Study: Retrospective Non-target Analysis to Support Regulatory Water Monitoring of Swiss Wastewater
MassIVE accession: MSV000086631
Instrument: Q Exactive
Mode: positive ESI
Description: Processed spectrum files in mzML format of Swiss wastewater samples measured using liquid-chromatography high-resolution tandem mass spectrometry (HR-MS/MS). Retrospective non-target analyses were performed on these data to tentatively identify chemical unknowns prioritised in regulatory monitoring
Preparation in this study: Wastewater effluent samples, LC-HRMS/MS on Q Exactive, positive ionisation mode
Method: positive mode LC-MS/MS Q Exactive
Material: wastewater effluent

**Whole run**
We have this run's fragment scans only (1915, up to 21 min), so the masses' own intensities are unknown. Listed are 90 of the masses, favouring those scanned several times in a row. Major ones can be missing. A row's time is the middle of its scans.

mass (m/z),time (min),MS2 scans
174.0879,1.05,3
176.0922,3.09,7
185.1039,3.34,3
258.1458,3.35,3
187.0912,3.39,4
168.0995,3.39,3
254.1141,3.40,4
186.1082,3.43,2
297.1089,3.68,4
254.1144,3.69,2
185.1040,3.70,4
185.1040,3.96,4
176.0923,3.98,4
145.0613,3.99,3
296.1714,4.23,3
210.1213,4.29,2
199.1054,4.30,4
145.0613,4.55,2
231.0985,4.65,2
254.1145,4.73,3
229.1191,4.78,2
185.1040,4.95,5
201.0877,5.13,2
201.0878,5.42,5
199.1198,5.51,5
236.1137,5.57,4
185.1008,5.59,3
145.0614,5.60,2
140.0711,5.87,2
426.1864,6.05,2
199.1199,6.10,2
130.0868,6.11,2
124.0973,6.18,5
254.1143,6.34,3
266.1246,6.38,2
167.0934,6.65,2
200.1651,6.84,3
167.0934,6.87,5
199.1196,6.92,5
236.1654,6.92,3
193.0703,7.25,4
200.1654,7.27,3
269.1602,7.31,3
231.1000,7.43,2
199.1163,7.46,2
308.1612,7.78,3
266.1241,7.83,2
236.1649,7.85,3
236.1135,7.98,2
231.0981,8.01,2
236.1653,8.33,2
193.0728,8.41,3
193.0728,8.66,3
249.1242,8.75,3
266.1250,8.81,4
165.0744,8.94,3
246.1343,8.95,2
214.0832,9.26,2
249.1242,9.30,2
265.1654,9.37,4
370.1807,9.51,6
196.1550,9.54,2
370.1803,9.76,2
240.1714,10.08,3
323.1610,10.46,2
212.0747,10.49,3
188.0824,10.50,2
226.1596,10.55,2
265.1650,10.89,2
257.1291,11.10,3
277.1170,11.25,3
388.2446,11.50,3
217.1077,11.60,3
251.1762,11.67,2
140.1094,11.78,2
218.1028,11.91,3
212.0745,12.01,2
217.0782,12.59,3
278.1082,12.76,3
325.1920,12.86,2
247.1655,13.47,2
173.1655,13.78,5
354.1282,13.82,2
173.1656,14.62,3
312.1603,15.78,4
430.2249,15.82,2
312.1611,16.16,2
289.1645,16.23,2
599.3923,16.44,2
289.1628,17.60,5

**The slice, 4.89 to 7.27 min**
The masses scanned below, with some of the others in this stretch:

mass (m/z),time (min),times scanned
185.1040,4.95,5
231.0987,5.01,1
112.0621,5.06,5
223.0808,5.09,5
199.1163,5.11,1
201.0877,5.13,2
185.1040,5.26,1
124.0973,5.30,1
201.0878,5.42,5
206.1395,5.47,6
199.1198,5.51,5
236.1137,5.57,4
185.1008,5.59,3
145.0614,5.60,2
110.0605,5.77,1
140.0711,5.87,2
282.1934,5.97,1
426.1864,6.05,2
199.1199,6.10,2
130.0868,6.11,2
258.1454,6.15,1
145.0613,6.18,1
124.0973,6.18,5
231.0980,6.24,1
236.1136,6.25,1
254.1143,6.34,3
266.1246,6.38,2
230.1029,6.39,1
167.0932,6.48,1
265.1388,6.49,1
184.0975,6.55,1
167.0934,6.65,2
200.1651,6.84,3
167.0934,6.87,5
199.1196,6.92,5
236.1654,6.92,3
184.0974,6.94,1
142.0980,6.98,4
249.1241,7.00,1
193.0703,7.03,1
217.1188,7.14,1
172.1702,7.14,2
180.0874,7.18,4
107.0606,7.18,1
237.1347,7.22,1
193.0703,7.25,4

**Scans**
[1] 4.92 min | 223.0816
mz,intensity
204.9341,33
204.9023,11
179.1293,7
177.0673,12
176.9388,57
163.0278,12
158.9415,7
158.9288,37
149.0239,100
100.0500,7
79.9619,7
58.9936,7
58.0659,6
Likely inorganic or metal-containing ion. A better scan would help confirm this. Estimated probability 0.78.

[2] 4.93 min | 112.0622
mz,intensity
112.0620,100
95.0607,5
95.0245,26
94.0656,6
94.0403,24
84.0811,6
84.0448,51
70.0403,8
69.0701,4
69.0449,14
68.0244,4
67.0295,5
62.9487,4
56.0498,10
Likely formula C3H5N5 ([M+H]+, ion C3H6N5+).

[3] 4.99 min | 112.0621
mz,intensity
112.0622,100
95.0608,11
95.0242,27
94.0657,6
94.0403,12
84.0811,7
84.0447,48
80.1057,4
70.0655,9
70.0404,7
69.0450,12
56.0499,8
Ion formula C3H6N5+; adduct and structure open.

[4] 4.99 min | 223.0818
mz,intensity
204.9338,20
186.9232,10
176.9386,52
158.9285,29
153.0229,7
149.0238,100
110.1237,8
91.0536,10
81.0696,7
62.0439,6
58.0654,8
Likely inorganic or metal-containing ion. A better scan would help confirm this. Estimated probability 0.78.

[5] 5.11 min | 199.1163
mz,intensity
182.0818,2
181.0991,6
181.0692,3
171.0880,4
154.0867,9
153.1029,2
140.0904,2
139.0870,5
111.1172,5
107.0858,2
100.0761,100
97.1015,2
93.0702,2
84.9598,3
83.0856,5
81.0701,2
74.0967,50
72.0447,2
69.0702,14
By mass alone: 111.1172 C8H15+, 100.0761 C5H10NO+, 83.0856 C6H11+, 74.0967 C4H12N+, 69.0702 C5H9+.

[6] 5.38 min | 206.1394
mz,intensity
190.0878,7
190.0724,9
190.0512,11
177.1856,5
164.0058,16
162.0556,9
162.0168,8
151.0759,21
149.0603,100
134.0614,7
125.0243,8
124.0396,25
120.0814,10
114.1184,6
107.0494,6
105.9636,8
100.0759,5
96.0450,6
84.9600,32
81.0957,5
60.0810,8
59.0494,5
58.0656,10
Ion formula probably C9H20NO4+. A better scan would help confirm this. Some main peaks are unassigned, so the spectrum may be mixed.

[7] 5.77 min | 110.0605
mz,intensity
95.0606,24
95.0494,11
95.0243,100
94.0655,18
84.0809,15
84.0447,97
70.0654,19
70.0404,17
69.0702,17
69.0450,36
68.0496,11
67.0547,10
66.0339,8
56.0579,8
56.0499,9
Ion formula probably C6H8NO+. Some main peaks are unassigned, so the spectrum may be mixed.

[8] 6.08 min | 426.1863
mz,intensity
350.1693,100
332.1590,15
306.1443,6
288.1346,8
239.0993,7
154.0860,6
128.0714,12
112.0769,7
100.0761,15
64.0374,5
By mass alone: 128.0714 C6H10NO2+, 100.0761 C5H10NO+.

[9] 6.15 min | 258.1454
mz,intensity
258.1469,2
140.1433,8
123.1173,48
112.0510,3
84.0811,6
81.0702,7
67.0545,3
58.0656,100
Level 4: C11H19N3O4 | [M+H]+.
Fragment ions: 58.0656 C3H8N+ | 81.0702 C6H9+ | 84.0811 C5H10N+ | 123.1173 C9H15+ | 140.1433 C9H18N+ | 258.1469 C11H20N3O4+ (precursor)

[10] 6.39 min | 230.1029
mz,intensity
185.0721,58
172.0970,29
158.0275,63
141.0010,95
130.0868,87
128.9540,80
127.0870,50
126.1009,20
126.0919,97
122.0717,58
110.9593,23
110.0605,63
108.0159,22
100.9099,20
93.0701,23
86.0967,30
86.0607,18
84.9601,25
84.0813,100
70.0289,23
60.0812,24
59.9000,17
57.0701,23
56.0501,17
Ion formula probably C10H16NO5+. Estimated probability 0.57.
Fragment ions: 56.0501 C3H6N+ | 57.0701 C4H9+ | 60.0812 C3H10N+ | 70.0289 C3H4NO+ | 84.0813 C5H10N+ | 86.0607 C4H8NO+ | 86.0967 C5H12N+ | 93.0701 C7H9+ | 110.0605 C6H8NO+ | 126.0919 C7H12NO+ | 130.0868 C6H12NO2+ | 172.0970 C8H14NO3+ (loss of C2H2O2)

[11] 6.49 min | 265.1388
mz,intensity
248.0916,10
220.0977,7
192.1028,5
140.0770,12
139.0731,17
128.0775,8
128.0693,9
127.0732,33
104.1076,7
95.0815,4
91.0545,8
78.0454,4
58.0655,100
Ion formula probably C7H13N12+. This spectrum alone may not be enough to confirm it. Estimated probability 0.66.
Chance of each structure for C7H12N12 [M+H]+: Nc1nc(N)nc(NCNc2nc(N)nc(N)n2)n1, p=44% | not listed, p=56%

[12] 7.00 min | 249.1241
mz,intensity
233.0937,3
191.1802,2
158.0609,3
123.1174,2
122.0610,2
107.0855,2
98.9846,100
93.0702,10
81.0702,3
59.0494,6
By mass alone: 93.0702 C7H9+, 59.0494 C3H7O+.

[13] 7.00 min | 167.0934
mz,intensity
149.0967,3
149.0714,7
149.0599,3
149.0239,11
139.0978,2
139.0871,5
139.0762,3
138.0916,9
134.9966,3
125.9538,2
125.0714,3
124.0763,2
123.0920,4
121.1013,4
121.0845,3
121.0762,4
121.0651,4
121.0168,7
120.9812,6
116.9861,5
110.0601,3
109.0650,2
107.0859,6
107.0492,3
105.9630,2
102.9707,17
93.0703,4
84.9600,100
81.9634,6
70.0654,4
Ion formula probably C7H11N4O+. A better scan would help confirm this. Some main peaks are unassigned, so the spectrum may be mixed.

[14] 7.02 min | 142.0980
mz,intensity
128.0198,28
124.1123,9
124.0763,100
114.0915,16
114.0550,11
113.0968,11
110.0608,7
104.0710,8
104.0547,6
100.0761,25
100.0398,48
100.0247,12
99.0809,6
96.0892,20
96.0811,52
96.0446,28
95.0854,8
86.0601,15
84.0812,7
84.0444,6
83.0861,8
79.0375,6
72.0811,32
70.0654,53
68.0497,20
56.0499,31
Ion formula probably C6H12N3O+. Possibly formed in the source.

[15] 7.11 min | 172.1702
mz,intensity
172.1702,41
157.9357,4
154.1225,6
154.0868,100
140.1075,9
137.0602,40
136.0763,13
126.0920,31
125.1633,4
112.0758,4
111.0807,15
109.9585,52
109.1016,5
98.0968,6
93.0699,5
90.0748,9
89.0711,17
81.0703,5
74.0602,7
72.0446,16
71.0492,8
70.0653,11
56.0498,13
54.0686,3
Likely formula C10H21NO ([M+H]+, ion C10H22NO+). Some main peaks are unassigned, so the spectrum may be mixed.

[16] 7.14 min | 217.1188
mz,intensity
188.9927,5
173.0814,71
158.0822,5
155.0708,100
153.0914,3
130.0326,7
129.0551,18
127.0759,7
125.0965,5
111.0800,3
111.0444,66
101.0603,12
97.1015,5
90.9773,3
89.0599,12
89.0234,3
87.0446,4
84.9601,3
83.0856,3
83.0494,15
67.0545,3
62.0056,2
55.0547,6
By mass alone: 173.0814 C8H13O4+, 155.0708 C8H11O3+, 129.0551 C6H9O3+, 127.0759 C7H11O2+, 111.0444 C6H7O2+, 101.0603 C5H9O2+, 89.0599 C4H9O2+, 83.0494 C5H7O+, 55.0547 C4H7+.

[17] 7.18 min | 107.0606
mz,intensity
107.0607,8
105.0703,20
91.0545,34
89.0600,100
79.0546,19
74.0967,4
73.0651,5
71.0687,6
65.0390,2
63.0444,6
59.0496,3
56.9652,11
By mass alone: 79.0546 C6H7+.

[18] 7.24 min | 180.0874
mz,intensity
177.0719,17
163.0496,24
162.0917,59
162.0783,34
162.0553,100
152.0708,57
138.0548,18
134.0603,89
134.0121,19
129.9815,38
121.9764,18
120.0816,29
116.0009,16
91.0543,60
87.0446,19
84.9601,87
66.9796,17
By mass alone: 162.0783 C7H8N5+, 87.0446 C4H7O2+.

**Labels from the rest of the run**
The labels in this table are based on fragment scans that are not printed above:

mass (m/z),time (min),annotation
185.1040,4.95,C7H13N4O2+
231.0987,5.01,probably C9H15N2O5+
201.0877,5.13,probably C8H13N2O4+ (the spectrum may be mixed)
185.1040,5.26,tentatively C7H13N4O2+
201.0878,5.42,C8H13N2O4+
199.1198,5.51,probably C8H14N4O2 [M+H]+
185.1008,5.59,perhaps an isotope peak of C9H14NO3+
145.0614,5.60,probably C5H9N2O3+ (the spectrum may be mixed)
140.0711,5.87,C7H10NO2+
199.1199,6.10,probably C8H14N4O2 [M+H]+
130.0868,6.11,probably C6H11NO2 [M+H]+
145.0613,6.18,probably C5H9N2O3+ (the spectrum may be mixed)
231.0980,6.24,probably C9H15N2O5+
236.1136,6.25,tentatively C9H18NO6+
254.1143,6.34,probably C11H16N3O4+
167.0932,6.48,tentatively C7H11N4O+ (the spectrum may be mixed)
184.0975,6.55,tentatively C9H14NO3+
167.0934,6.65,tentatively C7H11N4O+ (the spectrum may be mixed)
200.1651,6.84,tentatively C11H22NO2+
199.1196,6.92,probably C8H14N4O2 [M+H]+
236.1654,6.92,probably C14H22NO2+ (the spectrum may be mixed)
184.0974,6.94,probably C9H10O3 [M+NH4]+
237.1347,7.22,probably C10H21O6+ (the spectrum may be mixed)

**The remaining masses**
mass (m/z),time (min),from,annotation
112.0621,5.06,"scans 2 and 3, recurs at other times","probably C3H5N5 [M+H]+ (perhaps background, or a peak's tail)"
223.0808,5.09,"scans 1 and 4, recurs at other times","probably an inorganic or metal-containing ion (perhaps background, or a peak's tail)"
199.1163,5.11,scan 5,unknown
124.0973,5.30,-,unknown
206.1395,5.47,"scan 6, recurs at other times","tentatively C9H20NO4+ (the spectrum may be mixed) (perhaps background, or a peak's tail)"
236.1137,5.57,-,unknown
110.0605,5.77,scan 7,tentatively C6H8NO+ (the spectrum may be mixed)
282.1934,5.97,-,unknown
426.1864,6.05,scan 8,unknown
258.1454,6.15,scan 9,probably C11H19N3O4 [M+H]+
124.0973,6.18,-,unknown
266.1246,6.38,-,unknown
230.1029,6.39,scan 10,tentatively C10H16NO5+
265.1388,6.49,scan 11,tentatively C7H13N12+
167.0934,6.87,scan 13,tentatively C7H11N4O+ (the spectrum may be mixed)
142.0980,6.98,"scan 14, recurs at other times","tentatively C6H12N3O+ (perhaps background, or a peak's tail)"
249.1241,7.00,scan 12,unknown
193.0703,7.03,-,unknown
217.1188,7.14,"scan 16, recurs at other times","unknown (perhaps background, or a peak's tail)"
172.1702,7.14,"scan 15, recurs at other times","probably C10H21NO [M+H]+ (the spectrum may be mixed) (perhaps background, or a peak's tail)"
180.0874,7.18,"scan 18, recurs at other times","unknown (perhaps background, or a peak's tail)"
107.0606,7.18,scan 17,unknown
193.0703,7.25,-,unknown